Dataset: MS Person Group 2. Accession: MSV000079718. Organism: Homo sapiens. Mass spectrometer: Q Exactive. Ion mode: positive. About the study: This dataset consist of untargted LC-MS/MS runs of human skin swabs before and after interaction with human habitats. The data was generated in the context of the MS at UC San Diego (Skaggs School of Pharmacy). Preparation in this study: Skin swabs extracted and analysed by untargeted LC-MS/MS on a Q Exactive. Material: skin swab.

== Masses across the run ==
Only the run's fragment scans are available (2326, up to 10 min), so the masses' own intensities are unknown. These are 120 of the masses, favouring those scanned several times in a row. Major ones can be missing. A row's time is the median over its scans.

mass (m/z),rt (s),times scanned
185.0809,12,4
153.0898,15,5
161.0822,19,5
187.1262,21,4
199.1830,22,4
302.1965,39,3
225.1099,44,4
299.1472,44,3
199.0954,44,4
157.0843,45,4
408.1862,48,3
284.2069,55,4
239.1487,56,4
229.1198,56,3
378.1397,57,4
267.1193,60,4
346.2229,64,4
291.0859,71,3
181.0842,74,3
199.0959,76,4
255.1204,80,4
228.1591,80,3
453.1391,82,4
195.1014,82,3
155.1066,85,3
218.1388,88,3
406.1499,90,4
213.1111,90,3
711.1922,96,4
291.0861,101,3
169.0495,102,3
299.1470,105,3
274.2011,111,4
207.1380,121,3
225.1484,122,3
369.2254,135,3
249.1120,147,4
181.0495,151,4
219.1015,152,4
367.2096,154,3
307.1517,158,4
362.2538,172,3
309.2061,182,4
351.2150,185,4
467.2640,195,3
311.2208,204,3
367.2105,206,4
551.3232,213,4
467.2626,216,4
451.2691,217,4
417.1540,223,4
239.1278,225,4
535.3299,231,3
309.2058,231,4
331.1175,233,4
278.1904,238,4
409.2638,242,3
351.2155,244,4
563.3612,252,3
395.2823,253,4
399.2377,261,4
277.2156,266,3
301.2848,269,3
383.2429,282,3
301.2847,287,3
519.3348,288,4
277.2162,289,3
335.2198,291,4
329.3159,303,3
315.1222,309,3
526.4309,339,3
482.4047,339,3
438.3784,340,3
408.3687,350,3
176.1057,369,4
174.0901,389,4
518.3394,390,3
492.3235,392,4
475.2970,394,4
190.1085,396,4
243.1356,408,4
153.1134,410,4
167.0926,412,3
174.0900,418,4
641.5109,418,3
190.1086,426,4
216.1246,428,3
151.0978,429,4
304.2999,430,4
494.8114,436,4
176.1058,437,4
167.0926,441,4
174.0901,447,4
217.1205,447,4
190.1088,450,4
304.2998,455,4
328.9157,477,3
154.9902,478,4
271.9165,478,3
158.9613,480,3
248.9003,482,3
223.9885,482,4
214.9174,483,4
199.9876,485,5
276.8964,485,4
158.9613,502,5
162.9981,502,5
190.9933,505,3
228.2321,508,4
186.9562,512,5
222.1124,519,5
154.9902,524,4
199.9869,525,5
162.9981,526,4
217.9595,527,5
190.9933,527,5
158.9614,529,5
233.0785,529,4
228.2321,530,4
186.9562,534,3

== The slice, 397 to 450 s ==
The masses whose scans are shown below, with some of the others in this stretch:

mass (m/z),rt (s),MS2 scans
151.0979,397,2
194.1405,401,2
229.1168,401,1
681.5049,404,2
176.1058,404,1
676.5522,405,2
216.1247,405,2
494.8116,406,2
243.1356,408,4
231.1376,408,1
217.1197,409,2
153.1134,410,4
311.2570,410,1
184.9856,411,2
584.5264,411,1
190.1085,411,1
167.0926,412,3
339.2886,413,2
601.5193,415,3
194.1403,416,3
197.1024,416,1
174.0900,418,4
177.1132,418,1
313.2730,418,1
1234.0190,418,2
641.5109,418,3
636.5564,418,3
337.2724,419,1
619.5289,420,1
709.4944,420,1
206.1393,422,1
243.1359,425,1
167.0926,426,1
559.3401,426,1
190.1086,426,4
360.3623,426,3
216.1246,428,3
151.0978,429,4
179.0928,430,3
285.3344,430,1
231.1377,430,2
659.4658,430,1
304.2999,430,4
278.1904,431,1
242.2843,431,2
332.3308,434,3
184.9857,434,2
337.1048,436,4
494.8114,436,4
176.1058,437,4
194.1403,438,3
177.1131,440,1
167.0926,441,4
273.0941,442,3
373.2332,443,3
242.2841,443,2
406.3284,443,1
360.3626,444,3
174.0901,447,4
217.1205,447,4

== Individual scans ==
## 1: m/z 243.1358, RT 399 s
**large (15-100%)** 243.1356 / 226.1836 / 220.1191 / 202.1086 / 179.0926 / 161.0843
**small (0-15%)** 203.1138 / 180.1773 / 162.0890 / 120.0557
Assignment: The ion is C12H15N6+. This ion alone may not settle the call. Some main peaks are unassigned, so the spectrum may be mixed.

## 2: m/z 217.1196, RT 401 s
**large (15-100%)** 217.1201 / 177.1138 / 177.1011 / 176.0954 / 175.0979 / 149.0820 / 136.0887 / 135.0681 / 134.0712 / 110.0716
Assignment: Tentative composition C10H13N6+. A better scan would help confirm this.

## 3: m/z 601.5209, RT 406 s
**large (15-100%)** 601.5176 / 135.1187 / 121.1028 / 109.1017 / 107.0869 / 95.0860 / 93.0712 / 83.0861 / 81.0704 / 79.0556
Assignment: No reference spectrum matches. Formula: undetermined. Low-mass fragments fit 109.1017 C8H13+, 95.0860 C7H11+, 83.0861 C6H11+, 81.0704 C6H9+.

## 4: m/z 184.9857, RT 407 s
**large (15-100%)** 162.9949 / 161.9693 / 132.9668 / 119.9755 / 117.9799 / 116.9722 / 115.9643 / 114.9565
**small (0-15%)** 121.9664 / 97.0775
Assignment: Likely inorganic or metal-containing ion. (p = 0.80)

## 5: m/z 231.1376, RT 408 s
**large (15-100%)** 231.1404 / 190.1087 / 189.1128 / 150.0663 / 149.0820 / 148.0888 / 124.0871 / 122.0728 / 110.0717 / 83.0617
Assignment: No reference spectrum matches. Formula: undetermined. Low-mass fragments fit 124.0871 C6H10N3+, 110.0717 C5H8N3+.

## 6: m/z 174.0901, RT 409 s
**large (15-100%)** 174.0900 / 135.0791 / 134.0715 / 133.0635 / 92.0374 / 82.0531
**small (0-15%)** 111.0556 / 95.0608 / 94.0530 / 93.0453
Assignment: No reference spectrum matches. Formula: undetermined. Low-mass fragments fit 134.0715 C7H8N3+.

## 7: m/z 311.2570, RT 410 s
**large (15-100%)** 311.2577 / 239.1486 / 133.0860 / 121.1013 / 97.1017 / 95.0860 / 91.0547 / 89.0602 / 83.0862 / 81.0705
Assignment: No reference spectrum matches. Formula: undetermined. Low-mass fragments fit 133.0860 C6H13O3+, 97.1017 C7H13+, 95.0860 C7H11+, 91.0547 C7H7+, 89.0602 C4H9O2+, 83.0862 C6H11+, 81.0705 C6H9+.

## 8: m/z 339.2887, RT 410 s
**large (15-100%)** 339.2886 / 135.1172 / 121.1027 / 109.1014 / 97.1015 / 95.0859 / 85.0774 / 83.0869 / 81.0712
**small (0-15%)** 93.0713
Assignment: Tentative composition C21H39O3+. Possibly formed in the source.

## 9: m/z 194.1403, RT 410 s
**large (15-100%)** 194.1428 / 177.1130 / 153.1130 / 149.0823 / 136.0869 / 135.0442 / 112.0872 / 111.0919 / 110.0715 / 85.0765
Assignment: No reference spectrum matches. Ranked ion formulas (unconfirmed): C9H16N5+, score 0.68. If right, neutral C9H15N5, [M+H]+. Assuming C9H16N5+: fragments: 153.1130 C7H13N4+, 149.0823 C7H9N4+, 136.0869 C7H10N3+, 112.0872 C5H10N3+, 111.0919 C6H11N2+, 110.0715 C5H8N3+, 85.0765 C4H9N2+. Mass differences fit NH3 to 177.1130, C2H7N to 149.0823.

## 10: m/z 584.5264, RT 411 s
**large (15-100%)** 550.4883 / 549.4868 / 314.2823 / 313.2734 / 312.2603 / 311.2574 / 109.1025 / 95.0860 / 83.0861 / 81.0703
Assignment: Level 3: DG 16:0_16:1 | C35H66O5 | [M+NH4]+.
Assigned peaks: 81.0703 = C6H9+; 83.0861 = C6H11+; 95.0860 = C7H11+; 311.2574 = C19H35O3+; 313.2734 = C19H37O3+; 549.4868 = C35H65O4+ (H2O + NH3 lost)

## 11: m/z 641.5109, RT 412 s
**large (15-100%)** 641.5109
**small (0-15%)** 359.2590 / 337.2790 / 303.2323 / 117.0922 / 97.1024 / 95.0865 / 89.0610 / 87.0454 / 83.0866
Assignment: Tentative composition C39H70NaO5+.

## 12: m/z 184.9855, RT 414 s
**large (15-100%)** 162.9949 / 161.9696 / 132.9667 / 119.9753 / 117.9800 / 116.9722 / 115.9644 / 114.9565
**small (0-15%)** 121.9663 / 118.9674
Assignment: Likely inorganic or metal-containing ion. (p = 0.80)

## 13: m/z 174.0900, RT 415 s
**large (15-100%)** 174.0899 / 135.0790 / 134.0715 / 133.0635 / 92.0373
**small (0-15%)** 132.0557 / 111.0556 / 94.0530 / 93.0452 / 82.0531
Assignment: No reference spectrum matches. Formula: undetermined. Low-mass fragments fit 134.0715 C7H8N3+, 132.0557 C7H6N3+.

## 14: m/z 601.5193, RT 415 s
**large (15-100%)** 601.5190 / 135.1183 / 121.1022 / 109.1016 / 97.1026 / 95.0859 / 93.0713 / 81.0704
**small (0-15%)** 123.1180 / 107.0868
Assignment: Tentative composition C39H69O4+.
Assigned peaks: 81.0704 = C6H9+; 95.0859 = C7H11+; 109.1016 = C8H13+; 123.1180 = C9H15+; 601.5190 = C39H69O4+ (precursor)

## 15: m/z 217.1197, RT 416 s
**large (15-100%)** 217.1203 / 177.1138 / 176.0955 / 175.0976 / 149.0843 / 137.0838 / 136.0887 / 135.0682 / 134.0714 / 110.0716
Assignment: Tentative composition C10H13N6+. A better scan would help confirm this.

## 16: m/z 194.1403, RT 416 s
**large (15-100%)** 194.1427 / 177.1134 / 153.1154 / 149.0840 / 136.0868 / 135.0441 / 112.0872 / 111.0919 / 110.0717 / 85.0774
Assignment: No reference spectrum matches. Ranked ion formulas (unconfirmed): C9H16N5+, score 0.62. If right, neutral C9H15N5, [M+H]+. Assuming C9H16N5+: assigned product ions: 136.0868 C7H10N3+, 112.0872 C5H10N3+, 111.0919 C6H11N2+, 110.0717 C5H8N3+. Mass differences fit NH3 to 177.1134.

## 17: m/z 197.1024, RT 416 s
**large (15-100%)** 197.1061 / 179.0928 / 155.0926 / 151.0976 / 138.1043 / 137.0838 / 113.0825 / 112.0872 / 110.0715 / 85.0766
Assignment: C8H13N4O2+; most likely C8H12N4O2 as [M+H]+. No structure assigned. (p = 0.83).
Ranked candidates for C8H12N4O2 [M+H]+: 2-acetamido-3-(1H-imidazol-5-yl)propanamide, CC(=O)NC(Cc1cnc[nH]1)C(N)=O (0.09); N-acetyl-2-amino-3-(1H-imidazol-5-yl)propanamide, CC(=O)NC(=O)C(N)Cc1cnc[nH]1 (0.06); CC(=N)NC(Cc1cnc[nH]1)C(=O)O (in silico) (0.03); something else (0.82)
Assigned peaks: 85.0766 = C4H9N2+; 110.0715 = C5H8N3+ (C3H5NO2 lost); 112.0872 = C5H10N3+ (C3H3NO2 lost); 113.0825 = C4H9N4+ (C4H4O2 lost); 151.0976 = C7H11N4+ (CH2O2 lost); 155.0926 = C6H11N4O+ (C2H2O lost); 179.0928 = C8H11N4O+ (H2O lost)

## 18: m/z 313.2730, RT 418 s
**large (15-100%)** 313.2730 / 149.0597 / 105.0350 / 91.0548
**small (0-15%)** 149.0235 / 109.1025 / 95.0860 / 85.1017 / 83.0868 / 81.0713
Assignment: Tentative composition C19H37O3+. Possibly formed in the source.

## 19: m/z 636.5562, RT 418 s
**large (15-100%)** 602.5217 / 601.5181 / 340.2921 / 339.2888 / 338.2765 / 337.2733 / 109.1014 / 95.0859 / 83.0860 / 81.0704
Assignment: The fragments point to diacylglycerol: DG 18:1_18:2, C39H70O5, [M+NH4]+.
Assigned peaks: 81.0704 = C6H9+; 83.0860 = C6H11+; 95.0859 = C7H11+; 109.1014 = C8H13+; 337.2733 = C21H37O3+; 339.2888 = C21H39O3+; 601.5181 = C39H69O4+ (H2O + NH3 lost)

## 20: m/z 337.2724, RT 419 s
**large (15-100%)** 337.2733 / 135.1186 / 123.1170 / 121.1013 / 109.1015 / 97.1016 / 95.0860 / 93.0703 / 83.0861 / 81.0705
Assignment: A weak lead: MG 18:2, C21H38O4, [M+H-H2O]+. (p = 0.58).
Assigned peaks: 81.0705 = C6H9+; 83.0861 = C6H11+; 93.0703 = C7H9+; 95.0860 = C7H11+; 97.1016 = C7H13+; 109.1015 = C8H13+; 123.1170 = C9H15+; 337.2733 = C21H37O3+ (precursor)

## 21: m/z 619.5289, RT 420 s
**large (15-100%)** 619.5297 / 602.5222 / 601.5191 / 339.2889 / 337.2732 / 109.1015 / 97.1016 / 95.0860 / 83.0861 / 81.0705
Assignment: Elutes with scan 19, and the two masses fit one molecule, C39H70O5, as [M+NH4]+ there and [M+H]+ here. The ion is then C39H71O5+.
Assigned peaks: 81.0705 = C6H9+; 83.0861 = C6H11+; 95.0860 = C7H11+; 97.1016 = C7H13+; 109.1015 = C8H13+; 337.2732 = C21H37O3+; 339.2889 = C21H39O3+; 601.5191 = C39H69O4+ (H2O lost); 619.5297 = C39H71O5+ (precursor)

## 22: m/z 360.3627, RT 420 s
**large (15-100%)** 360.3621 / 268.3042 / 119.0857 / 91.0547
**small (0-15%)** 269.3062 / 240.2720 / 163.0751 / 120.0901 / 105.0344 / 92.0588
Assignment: Tentatively Cetalkonium, CCCCCCCCCCCCCCCC[N+](C)(C)Cc1ccccc1 or a related isomer (C25H46N, [M]+). The call may need more than this one scan. (p = 0.63).
Assigned peaks: 91.0547 = C7H7+; 119.0857 = C9H11+; 360.3621 = C25H46N+ (precursor)

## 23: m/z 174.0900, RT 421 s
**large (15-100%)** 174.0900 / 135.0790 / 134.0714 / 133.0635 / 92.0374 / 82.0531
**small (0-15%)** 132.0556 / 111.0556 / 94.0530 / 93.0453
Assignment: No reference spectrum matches. Formula: undetermined. Low-mass fragments fit 134.0714 C7H8N3+, 132.0556 C7H6N3+.

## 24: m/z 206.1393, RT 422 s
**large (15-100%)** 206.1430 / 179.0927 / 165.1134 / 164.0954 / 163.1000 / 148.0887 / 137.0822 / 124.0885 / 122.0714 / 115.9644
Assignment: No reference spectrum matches. Formula: undetermined. Low-mass fragments fit 137.0822 C6H9N4+, 122.0714 C6H8N3+.

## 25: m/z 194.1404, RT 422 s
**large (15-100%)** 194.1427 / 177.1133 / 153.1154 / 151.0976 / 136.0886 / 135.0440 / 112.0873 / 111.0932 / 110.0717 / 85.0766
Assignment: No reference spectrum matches. Formula: undetermined. Mass differences fit NH3 to 177.1133. Low-mass fragments fit 112.0873 C5H10N3+, 85.0766 C4H9N2+.

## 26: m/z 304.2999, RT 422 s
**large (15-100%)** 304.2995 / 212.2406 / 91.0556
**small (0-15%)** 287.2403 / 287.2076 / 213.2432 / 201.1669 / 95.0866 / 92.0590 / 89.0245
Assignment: The ion is C21H38N+. A better scan would help confirm this.

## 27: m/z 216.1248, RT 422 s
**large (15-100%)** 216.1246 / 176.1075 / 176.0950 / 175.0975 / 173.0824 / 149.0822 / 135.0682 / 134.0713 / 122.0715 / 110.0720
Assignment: Tentative composition C11H14N5+. The call may need more than this one scan.

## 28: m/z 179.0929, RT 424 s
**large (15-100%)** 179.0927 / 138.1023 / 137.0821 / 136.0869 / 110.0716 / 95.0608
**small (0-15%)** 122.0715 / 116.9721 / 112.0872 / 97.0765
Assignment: C8H11N4O+; most likely C8H10N4O as [M+H]+. No structure assigned. (p = 0.83).
Assigned peaks: 95.0608 = C5H7N2+ (C3H4N2O lost); 97.0765 = C5H9N2+ (C3H2N2O lost); 110.0716 = C5H8N3+ (C3H3NO lost); 112.0872 = C5H10N3+ (C3HNO lost); 122.0715 = C6H8N3+ (C2H3NO lost); 136.0869 = C7H10N3+ (HNCO lost); 137.0821 = C6H9N4+ (C2H2O lost); 179.0927 = C8H11N4O+ (precursor)

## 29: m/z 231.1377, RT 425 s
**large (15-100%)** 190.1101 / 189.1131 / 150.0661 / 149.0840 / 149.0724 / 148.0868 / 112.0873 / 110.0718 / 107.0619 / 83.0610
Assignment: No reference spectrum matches. Formula: undetermined. Low-mass fragments fit 112.0873 C5H10N3+, 83.0610 C4H7N2+.

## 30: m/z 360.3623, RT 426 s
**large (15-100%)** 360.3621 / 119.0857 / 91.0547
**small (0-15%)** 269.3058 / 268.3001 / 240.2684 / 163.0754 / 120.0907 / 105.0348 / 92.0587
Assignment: Tentatively Cetalkonium, CCCCCCCCCCCCCCCC[N+](C)(C)Cc1ccccc1 or a related isomer (C25H46N, [M]+). The call may need more than this one scan. (p = 0.66).
Assigned peaks: 91.0547 = C7H7+; 119.0857 = C9H11+; 240.2684 = C16H34N+; 268.3001 = C18H38N+ (C7H8 lost); 360.3621 = C25H46N+ (precursor)

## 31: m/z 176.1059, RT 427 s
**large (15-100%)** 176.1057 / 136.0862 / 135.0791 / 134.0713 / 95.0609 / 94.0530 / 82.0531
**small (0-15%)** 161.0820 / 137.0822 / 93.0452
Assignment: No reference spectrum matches. Formula: undetermined. Low-mass fragments fit 137.0822 C6H9N4+, 134.0713 C7H8N3+.

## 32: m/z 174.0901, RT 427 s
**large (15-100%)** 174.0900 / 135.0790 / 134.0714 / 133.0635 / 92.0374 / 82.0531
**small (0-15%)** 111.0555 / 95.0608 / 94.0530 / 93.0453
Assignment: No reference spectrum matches. Formula: undetermined. Low-mass fragments fit 134.0714 C7H8N3+.

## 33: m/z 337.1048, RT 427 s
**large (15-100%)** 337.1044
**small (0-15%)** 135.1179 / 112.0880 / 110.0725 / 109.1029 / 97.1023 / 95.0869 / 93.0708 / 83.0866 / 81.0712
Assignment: C18H18NaO5+; most likely C18H18O5 as [M+Na]+. No structure assigned.

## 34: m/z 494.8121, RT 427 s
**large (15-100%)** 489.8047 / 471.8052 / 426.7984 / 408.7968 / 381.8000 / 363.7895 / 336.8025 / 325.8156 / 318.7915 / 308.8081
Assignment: Likely inorganic or metal-containing ion. (p = 0.80)

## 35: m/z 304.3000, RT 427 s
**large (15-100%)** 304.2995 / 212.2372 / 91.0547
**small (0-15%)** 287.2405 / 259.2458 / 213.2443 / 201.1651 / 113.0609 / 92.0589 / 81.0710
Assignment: [M]+ of C21H38N: Benzododecinium, CCCCCCCCCCCC[N+](C)(C)Cc1ccccc1, or an isomer much like it. (p = 0.90). Class: Benzene and substituted derivatives. A better scan would help confirm this.
Assigned peaks: 91.0547 = C7H7+; 212.2372 = C14H30N+ (C7H8 lost); 304.2995 = C21H38N+ (precursor)

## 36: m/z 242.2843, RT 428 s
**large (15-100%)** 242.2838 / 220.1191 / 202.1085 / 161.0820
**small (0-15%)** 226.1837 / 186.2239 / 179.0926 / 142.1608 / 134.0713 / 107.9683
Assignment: Tentative composition C16H36N+.

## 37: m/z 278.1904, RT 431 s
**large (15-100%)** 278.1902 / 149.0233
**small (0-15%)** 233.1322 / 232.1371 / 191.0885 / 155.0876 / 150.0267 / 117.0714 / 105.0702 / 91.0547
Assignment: The ion is C20H24N+. Some main peaks are unassigned, so the spectrum may be mixed.

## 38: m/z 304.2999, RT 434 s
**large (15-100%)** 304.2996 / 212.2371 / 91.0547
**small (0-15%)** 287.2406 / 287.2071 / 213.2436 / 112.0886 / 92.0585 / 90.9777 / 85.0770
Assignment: [M]+ of C21H38N: Benzododecinium, CCCCCCCCCCCC[N+](C)(C)Cc1ccccc1, or an isomer much like it. (p = 0.90). Class: Benzene and substituted derivatives. A better scan would help confirm this.
Assigned peaks: 91.0547 = C7H7+; 212.2371 = C14H30N+ (C7H8 lost); 304.2996 = C21H38N+ (precursor)

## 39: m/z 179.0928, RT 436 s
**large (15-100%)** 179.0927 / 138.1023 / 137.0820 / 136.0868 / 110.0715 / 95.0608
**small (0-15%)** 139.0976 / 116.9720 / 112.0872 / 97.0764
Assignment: C8H11N4O+; most likely C8H10N4O as [M+H]+. No structure assigned. (p = 0.83).
Assigned peaks: 95.0608 = C5H7N2+ (C3H4N2O lost); 97.0764 = C5H9N2+ (C3H2N2O lost); 110.0715 = C5H8N3+ (C3H3NO lost); 112.0872 = C5H10N3+ (C3HNO lost); 136.0868 = C7H10N3+ (HNCO lost); 137.0820 = C6H9N4+ (C2H2O lost); 179.0927 = C8H11N4O+ (precursor)

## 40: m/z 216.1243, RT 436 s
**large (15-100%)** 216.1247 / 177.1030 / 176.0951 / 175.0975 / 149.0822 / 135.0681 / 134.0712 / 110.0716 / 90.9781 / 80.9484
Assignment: Tentative composition C11H14N5+. The call may need more than this one scan.

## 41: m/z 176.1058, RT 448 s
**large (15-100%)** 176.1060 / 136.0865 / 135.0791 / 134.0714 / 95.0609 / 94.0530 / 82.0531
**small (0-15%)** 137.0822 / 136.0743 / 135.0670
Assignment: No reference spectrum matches. Formula: undetermined. Low-mass fragments fit 137.0822 C6H9N4+, 136.0865 C7H10N3+, 134.0714 C7H8N3+.

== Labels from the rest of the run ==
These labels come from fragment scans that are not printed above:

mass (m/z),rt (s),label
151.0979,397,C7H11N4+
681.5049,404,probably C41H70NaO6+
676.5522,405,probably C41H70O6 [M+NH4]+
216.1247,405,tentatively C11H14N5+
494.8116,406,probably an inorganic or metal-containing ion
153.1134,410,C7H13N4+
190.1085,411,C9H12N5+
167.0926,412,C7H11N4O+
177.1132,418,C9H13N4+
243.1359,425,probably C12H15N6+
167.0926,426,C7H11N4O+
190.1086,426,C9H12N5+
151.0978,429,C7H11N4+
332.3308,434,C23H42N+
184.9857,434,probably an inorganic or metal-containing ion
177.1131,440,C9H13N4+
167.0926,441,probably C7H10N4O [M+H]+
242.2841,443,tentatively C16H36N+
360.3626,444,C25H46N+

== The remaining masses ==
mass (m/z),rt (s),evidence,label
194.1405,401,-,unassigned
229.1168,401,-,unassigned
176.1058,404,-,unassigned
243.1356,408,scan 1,probably C12H15N6+ (the spectrum may be mixed)
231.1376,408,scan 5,unassigned
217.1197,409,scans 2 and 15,tentatively C10H13N6+
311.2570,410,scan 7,unassigned
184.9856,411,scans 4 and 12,probably an inorganic or metal-containing ion
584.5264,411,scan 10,"DG 16:0_16:1, C35H66O5 [M+NH4]+"
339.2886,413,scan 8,tentatively C21H39O3+
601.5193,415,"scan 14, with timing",probably [M+H-H2O]+ of the molecule that gives 636.5564 (DG 18:1_18:2)
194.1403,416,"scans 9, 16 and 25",unassigned
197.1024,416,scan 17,probably C8H12N4O2 [M+H]+
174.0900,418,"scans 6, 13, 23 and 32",unassigned
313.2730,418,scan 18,tentatively C19H37O3+
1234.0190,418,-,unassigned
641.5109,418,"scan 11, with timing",probably [M+Na]+ of the molecule that gives 636.5564 (DG 18:1_18:2)
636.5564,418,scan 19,"DG 18:1_18:2, C39H70O5 [M+NH4]+"
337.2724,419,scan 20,"tentatively MG 18:2, C21H38O4 [M+H-H2O]+"
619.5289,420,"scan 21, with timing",probably [M+H]+ of the molecule that gives 636.5564 (DG 18:1_18:2)
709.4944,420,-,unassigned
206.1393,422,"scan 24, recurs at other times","unassigned (perhaps background, or a peak's tail)"
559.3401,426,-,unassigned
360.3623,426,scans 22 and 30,"tentatively Cetalkonium or an isomer, C25H46N [M]+, usually a lab contaminant"
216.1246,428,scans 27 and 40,tentatively C11H14N5+
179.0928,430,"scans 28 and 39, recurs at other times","probably C8H10N4O [M+H]+ (perhaps background, or a peak's tail)"
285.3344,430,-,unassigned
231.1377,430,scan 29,unassigned
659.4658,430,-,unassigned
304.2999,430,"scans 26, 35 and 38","likely Benzododecinium or an isomer, C21H38N [M]+, usually a lab contaminant"
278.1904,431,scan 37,probably C20H24N+ (the spectrum may be mixed)
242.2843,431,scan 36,tentatively C16H36N+
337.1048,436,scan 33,probably C18H18O5 [M+Na]+
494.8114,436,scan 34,probably an inorganic or metal-containing ion
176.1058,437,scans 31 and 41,unassigned
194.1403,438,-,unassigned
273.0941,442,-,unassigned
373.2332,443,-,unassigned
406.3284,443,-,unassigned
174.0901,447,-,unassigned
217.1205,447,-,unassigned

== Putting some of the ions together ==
- At 418 s, 4 masses probably come from one molecule, DG 18:1_18:2 (C39H70O5): 636.5564 [M+NH4]+, 619.5289 [M+H]+, 641.5109 [M+Na]+ and 601.5193 [M+H-H2O]+.